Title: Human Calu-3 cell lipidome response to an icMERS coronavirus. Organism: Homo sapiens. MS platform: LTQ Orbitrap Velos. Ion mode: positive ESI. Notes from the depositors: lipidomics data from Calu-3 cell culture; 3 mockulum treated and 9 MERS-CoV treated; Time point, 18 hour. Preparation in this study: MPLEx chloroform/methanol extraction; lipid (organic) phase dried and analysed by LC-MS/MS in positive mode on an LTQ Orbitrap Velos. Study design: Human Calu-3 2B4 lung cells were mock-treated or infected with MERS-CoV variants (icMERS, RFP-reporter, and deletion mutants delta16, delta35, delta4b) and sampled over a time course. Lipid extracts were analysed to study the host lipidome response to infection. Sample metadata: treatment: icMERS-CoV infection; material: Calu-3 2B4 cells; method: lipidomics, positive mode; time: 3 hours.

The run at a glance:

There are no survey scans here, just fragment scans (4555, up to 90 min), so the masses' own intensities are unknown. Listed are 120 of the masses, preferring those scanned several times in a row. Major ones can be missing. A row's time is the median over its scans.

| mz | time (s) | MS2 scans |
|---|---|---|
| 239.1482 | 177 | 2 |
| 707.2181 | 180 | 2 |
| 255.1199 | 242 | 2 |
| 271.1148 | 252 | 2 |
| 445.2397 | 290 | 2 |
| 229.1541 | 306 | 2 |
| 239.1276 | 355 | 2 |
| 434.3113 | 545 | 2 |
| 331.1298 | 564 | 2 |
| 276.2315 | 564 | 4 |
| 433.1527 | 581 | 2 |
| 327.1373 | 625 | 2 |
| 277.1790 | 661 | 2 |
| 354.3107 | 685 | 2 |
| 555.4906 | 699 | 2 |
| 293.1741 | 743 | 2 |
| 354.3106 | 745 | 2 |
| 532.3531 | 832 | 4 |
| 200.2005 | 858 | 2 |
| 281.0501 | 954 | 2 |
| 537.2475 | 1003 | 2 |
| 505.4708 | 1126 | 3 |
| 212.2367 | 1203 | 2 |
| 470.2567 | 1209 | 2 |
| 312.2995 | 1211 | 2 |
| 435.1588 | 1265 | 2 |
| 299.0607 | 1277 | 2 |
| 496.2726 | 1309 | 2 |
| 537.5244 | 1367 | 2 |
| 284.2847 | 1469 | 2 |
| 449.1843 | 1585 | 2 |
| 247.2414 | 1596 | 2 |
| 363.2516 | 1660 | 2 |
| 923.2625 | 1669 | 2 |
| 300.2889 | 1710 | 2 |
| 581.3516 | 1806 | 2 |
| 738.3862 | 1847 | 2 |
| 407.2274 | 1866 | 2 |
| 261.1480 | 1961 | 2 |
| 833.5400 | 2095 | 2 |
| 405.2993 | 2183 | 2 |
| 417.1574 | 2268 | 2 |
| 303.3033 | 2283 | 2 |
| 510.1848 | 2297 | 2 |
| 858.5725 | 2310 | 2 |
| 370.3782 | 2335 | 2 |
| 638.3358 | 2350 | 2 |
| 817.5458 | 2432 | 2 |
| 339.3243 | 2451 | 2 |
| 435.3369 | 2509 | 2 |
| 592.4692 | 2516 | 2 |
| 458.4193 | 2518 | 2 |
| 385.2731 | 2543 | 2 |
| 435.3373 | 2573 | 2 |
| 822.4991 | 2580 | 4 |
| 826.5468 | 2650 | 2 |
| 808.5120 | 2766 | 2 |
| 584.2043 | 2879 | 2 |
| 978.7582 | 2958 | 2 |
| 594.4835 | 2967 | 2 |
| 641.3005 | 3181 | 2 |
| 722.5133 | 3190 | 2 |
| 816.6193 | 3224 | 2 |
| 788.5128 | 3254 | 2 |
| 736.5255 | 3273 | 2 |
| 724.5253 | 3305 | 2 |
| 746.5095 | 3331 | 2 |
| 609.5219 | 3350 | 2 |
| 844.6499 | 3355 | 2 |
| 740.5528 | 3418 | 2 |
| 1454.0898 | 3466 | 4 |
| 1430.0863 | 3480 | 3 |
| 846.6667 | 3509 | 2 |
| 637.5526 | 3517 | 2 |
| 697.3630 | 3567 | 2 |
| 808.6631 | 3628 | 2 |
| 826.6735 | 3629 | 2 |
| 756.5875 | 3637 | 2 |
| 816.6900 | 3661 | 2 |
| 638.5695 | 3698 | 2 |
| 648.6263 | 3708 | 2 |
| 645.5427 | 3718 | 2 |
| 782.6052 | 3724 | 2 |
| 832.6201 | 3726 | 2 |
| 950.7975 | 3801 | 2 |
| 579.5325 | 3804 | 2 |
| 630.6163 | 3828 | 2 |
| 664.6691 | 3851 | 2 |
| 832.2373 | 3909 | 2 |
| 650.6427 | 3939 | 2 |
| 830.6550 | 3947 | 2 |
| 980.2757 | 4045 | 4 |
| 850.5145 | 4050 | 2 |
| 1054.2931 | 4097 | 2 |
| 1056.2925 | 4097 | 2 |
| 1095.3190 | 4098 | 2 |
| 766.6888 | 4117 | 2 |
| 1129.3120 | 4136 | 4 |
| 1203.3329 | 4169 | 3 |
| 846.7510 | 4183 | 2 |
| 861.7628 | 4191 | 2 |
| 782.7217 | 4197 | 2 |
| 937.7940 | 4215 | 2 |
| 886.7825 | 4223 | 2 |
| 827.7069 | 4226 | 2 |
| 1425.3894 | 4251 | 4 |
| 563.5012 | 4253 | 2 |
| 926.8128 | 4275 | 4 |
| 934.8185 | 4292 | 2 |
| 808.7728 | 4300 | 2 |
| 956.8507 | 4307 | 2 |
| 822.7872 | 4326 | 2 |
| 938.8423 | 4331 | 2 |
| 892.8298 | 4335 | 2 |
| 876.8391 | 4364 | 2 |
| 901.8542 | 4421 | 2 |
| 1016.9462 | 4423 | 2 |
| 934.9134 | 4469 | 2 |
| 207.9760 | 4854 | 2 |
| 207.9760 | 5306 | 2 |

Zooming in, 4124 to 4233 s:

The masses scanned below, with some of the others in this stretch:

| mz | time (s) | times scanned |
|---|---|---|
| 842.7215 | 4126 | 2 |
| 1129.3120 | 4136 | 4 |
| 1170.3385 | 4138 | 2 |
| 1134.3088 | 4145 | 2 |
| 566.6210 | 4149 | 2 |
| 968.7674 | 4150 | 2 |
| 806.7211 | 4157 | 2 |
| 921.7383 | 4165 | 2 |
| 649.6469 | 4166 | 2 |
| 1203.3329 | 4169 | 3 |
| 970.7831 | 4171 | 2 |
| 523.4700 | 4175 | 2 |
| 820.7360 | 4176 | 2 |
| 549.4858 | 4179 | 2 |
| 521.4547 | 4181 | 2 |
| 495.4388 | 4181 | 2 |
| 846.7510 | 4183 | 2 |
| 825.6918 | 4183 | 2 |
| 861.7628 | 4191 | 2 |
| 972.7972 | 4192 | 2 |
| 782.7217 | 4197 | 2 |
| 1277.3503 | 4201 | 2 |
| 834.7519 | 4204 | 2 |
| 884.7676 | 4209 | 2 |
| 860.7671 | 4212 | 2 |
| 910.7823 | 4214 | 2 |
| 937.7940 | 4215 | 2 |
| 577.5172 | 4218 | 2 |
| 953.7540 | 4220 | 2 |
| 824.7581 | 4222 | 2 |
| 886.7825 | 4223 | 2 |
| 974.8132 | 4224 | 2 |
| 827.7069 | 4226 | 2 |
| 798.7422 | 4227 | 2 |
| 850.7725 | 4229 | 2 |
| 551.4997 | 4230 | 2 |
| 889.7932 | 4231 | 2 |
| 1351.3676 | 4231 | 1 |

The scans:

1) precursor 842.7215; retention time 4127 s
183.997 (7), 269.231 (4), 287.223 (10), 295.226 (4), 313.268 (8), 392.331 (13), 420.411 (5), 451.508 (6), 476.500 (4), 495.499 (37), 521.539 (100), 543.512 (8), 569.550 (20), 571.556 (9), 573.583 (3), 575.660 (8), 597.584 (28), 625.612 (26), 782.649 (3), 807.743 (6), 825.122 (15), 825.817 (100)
Tentative composition C53H96NO6+.

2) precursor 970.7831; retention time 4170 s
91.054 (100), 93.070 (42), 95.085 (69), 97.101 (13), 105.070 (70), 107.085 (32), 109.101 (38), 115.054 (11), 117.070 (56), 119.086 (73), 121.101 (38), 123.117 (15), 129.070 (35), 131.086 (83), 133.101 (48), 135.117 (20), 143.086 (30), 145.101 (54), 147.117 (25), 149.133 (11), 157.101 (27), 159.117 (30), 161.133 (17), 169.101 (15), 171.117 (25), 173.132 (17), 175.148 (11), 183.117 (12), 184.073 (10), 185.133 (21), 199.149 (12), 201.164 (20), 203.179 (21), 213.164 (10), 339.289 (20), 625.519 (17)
Tentative composition C63H104NO6+.
Peak formulas, by exact mass:
  91.054: C7H7+
  93.070: C7H9+
  95.085: C7H11+
  97.101: C7H13+
  105.070: C8H9+
  107.085: C8H11+
  109.101: C8H13+
  115.054: C9H7+
  117.070: C9H9+
  119.086: C9H11+
  121.101: C9H13+
  123.117: C9H15+
  129.070: C10H9+
  131.086: C10H11+
  133.101: C10H13+
  135.117: C10H15+
  143.086: C11H11+
  145.101: C11H13+
  147.117: C11H15+
  149.133: C11H17+
  157.101: C12H13+
  159.117: C12H15+
  161.133: C12H17+
  169.101: C13H13+
  171.117: C13H15+
  173.132: C13H17+
  175.148: C13H19+
  183.117: C14H15+
  185.133: C14H17+
  199.149: C15H19+
  201.164: C15H21+
  203.179: C15H23+
  213.164: C16H21+
  339.289: C21H39O3+
  625.519: C41H69O4+

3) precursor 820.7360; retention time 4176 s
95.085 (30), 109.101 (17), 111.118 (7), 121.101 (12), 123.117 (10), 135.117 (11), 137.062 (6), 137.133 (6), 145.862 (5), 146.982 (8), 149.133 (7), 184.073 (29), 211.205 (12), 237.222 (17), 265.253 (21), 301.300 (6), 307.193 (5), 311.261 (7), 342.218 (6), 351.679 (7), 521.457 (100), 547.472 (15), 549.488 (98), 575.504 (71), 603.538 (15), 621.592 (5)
Level 3: TG 48:2 | C51H94O6 | [M+NH4]+.
Peak formulas, by exact mass:
  95.085: C7H11+
  109.101: C8H13+
  111.118: C8H15+
  121.101: C9H13+
  123.117: C9H15+
  135.117: C10H15+
  137.133: C10H17+
  149.133: C11H17+
  211.205: C14H27O+
  237.222: C16H29O+
  265.253: C18H33O+
  521.457: C33H61O4+
  547.472: C35H63O4+
  549.488: C35H65O4+
  575.504: C37H67O4+

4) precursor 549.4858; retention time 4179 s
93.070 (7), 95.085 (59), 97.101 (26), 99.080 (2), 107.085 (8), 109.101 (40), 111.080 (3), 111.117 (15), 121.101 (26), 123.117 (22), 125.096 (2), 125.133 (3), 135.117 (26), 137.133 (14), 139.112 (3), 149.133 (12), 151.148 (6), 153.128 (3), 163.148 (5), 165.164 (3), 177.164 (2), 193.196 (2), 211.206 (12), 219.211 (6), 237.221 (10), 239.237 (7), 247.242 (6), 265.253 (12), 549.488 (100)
The ion is C35H65O4+. Likely class: Glycerolipids.
Peak formulas, by exact mass:
  93.070: C7H9+
  95.085: C7H11+
  97.101: C7H13+
  107.085: C8H11+
  109.101: C8H13+
  111.080: C7H11O+
  111.117: C8H15+
  121.101: C9H13+
  123.117: C9H15+
  125.133: C9H17+
  135.117: C10H15+
  137.133: C10H17+
  139.112: C9H15O+
  149.133: C11H17+
  151.148: C11H19+
  153.128: C10H17O+
  163.148: C12H19+
  165.164: C12H21+
  177.164: C13H21+
  211.206: C14H27O+
  219.211: C16H27+
  237.221: C16H29O+
  239.237: C16H31O+
  247.242: C18H31+
  265.253: C18H33O+
  549.488: C35H65O4+ precursor

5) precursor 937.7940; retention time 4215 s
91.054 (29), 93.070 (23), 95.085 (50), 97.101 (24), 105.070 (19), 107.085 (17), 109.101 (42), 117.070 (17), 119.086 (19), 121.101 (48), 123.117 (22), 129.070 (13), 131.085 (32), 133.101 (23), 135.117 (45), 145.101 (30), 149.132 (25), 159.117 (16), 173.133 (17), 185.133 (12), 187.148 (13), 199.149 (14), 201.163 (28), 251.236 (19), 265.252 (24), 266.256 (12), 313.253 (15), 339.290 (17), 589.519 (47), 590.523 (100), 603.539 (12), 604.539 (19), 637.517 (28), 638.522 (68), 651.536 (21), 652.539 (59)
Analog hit: TG 57:7 | [M+NH4]+ | delta +0.9952 | +N -CH. Ion C59H105N2O6+, neutral C59H101NO6. Treat the relationship as a lead only.
Peak formulas, by exact mass:
  91.054: C7H7+
  93.070: C7H9+
  95.085: C7H11+
  97.101: C7H13+
  105.070: C8H9+
  107.085: C8H11+
  109.101: C8H13+
  117.070: C9H9+
  119.086: C9H11+
  121.101: C9H13+
  123.117: C9H15+
  129.070: C10H9+
  131.085: C10H11+
  133.101: C10H13+
  135.117: C10H15+
  145.101: C11H13+
  149.132: C11H17+
  159.117: C12H15+
  173.133: C13H17+
  185.133: C14H17+
  187.148: C14H19+
  199.149: C15H19+
  201.163: C15H21+
  265.252: C18H33O+
  313.253: C22H33O+
  339.290: C21H39O3+
  589.519: C38H69O4+
  603.539: C42H69NO+•
  651.536: C43H71O4+

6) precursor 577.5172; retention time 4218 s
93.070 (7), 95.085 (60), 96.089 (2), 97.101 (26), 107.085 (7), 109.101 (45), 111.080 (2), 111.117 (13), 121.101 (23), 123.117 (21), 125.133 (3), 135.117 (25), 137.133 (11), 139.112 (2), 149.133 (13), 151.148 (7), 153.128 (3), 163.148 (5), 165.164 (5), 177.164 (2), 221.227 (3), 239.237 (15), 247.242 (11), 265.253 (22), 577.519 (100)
The ion is C37H69O4+. Likely class: Glycerolipids.
Peak formulas, by exact mass:
  93.070: C7H9+
  95.085: C7H11+
  97.101: C7H13+
  107.085: C8H11+
  109.101: C8H13+
  111.117: C8H15+
  121.101: C9H13+
  123.117: C9H15+
  125.133: C9H17+
  135.117: C10H15+
  137.133: C10H17+
  149.133: C11H17+
  151.148: C11H19+
  153.128: C10H17O+
  163.148: C12H19+
  165.164: C12H21+
  221.227: C16H29+
  239.237: C16H31O+
  247.242: C18H31+
  265.253: C18H33O+
  577.519: C37H69O4+ precursor

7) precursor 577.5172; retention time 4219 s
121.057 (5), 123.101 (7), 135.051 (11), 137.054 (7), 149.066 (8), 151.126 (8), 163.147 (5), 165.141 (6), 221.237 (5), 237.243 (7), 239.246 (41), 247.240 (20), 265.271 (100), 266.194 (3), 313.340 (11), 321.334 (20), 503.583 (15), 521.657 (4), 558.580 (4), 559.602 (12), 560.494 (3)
The ion is C37H69O4+. This scan alone may not settle the call.

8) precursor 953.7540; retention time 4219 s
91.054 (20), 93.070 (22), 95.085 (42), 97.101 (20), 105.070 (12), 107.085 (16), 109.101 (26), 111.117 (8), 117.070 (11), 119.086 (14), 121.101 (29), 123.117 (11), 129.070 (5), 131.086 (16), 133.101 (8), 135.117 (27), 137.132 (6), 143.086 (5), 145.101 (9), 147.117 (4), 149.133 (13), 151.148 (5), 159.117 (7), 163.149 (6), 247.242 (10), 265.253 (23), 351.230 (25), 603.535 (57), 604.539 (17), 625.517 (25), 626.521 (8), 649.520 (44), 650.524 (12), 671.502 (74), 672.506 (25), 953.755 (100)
Tentative composition C61H102NaO6+.
Peak formulas, by exact mass:
  91.054: C7H7+
  93.070: C7H9+
  95.085: C7H11+
  97.101: C7H13+
  105.070: C8H9+
  107.085: C8H11+
  109.101: C8H13+
  111.117: C8H15+
  117.070: C9H9+
  119.086: C9H11+
  121.101: C9H13+
  123.117: C9H15+
  129.070: C10H9+
  131.086: C10H11+
  133.101: C10H13+
  135.117: C10H15+
  137.132: C10H17+
  143.086: C11H11+
  145.101: C11H13+
  147.117: C11H15+
  149.133: C11H17+
  151.148: C11H19+
  159.117: C12H15+
  163.149: C12H19+
  247.242: C18H31+
  265.253: C18H33O+
  351.230: C22H32NaO2+
  603.535: C39H71O4+
  649.520: C43H69O4+
  953.755: C61H102NaO6+ precursor

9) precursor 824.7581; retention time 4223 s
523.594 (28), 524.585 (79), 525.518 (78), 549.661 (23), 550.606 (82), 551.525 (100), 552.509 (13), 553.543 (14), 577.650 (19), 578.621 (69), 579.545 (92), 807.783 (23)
Tentative composition C51H100NO6+. The selected precursor is its M+2 isotope peak.

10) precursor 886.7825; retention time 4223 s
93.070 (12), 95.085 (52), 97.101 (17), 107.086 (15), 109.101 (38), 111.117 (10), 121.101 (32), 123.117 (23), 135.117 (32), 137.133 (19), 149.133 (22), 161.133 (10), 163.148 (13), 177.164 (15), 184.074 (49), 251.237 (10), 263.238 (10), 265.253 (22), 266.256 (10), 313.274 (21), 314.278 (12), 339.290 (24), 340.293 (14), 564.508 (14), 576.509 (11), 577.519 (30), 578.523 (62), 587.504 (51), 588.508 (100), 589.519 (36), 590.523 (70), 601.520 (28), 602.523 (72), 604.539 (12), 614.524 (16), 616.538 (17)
Level 3: TG 53:4 | C56H100O6 | [M+NH4]+.
Peak formulas, by exact mass:
  93.070: C7H9+
  95.085: C7H11+
  97.101: C7H13+
  107.086: C8H11+
  109.101: C8H13+
  111.117: C8H15+
  121.101: C9H13+
  123.117: C9H15+
  135.117: C10H15+
  137.133: C10H17+
  149.133: C11H17+
  161.133: C12H17+
  163.148: C12H19+
  177.164: C13H21+
  251.237: C17H31O+
  263.238: C18H31O+
  265.253: C18H33O+
  313.274: C19H37O3+
  339.290: C21H39O3+
  577.519: C37H69O4+
  587.504: C38H67O4+
  589.519: C38H69O4+
  601.520: C39H69O4+

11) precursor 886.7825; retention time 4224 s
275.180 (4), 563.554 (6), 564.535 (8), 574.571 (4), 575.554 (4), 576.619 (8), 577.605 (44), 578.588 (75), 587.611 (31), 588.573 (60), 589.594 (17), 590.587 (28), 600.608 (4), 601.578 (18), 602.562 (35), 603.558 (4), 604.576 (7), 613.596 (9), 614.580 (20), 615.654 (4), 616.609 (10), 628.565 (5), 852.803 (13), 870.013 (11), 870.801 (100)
The ion is C56H104NO6+.
Peak formulas, by exact mass:
  563.554: C41H71+
  564.535: C36H70NO3+
  578.588: C38H76NO2+
  587.611: C41H79O+
  588.573: C39H74NO2+
  589.594: C40H77O2+
  590.587: C39H76NO2+
  600.608: C41H78NO+
  601.578: C37H77O5+
  602.562: C40H74O3+•
  628.565: C41H74NO3+

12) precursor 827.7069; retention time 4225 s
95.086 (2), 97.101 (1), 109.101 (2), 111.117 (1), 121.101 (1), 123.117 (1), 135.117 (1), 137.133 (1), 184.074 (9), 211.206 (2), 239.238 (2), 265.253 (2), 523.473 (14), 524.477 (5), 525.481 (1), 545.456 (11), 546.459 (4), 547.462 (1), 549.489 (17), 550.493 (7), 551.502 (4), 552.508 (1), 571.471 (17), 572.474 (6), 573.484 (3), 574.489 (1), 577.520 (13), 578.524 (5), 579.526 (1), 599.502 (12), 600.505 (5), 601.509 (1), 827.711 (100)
Small ions: 123.117 C9H15+, 109.101 C8H13+, 97.101 C7H13+, 95.086 C7H11+.

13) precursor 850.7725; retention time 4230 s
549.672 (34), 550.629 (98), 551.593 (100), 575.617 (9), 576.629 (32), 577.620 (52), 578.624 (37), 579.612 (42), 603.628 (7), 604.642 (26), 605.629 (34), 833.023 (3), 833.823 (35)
Tentative composition C53H102NO6+. The selected precursor is its M+2 isotope peak.

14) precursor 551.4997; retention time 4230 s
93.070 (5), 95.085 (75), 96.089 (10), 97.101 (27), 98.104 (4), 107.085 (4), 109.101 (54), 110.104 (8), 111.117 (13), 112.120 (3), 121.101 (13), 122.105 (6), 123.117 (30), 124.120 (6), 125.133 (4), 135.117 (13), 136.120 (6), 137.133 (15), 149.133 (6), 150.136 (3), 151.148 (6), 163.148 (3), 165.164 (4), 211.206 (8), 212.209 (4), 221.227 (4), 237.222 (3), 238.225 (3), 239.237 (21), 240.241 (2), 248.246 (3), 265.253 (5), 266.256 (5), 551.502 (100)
Tentative composition C35H67O4+. This scan alone may not settle the call.
Peak formulas, by exact mass:
  93.070: C7H9+
  95.085: C7H11+
  97.101: C7H13+
  107.085: C8H11+
  109.101: C8H13+
  111.117: C8H15+
  121.101: C9H13+
  123.117: C9H15+
  125.133: C9H17+
  135.117: C10H15+
  137.133: C10H17+
  149.133: C11H17+
  151.148: C11H19+
  165.164: C12H21+
  211.206: C14H27O+
  221.227: C16H29+
  237.222: C16H29O+
  239.237: C16H31O+
  265.253: C18H33O+
  551.502: C35H67O4+ precursor

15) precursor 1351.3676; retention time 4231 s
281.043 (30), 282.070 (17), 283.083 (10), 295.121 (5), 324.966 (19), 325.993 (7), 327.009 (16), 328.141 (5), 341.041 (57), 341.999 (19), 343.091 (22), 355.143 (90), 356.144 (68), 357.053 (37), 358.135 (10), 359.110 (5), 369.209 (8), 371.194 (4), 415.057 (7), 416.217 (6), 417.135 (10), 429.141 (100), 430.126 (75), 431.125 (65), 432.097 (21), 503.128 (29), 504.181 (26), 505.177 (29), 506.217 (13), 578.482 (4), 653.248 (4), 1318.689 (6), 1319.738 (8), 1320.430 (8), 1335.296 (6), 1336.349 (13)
Reads as siloxane background ion. This scan alone may not settle the call.

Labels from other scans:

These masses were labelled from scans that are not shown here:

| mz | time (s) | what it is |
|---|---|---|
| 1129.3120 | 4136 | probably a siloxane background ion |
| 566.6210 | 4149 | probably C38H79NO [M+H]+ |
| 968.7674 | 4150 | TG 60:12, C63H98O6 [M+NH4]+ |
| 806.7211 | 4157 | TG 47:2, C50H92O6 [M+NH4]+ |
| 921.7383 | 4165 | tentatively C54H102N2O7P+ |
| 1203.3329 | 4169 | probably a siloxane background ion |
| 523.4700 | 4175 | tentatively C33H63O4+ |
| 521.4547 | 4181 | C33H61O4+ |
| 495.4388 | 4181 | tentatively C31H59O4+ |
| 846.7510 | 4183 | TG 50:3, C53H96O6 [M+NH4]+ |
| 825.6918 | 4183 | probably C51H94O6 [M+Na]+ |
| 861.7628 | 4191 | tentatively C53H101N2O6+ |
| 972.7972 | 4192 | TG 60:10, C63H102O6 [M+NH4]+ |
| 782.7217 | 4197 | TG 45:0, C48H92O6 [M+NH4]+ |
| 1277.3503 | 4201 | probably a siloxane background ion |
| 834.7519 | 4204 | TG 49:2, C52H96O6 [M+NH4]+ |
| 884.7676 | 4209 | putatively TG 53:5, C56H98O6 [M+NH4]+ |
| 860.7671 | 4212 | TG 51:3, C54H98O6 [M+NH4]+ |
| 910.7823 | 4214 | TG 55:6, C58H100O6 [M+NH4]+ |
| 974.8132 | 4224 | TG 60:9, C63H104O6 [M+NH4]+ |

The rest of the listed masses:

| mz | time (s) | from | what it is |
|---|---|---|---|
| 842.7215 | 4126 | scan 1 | tentatively C53H96NO6+ |
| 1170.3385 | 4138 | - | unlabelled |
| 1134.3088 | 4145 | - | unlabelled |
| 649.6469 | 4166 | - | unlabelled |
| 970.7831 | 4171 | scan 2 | tentatively C63H104NO6+ |
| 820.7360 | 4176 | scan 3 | TG 48:2, C51H94O6 [M+NH4]+ |
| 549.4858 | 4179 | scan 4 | C35H65O4+ |
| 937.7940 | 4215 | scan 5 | probably C59H101NO6 [M+NH4]+ |
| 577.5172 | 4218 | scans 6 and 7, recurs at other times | C37H69O4+ (perhaps background, or a peak's tail) |
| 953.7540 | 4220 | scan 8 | tentatively C61H102NaO6+ |
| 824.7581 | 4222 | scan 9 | perhaps an isotope peak of C51H100NO6+ |
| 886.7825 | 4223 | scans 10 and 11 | TG 53:4, C56H100O6 [M+NH4]+ |
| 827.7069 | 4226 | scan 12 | unlabelled |
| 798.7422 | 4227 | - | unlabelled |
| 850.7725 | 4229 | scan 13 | perhaps an isotope peak of C53H102NO6+ |
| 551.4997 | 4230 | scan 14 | tentatively C35H67O4+ |
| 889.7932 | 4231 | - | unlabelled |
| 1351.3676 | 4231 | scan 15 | probably a siloxane background ion |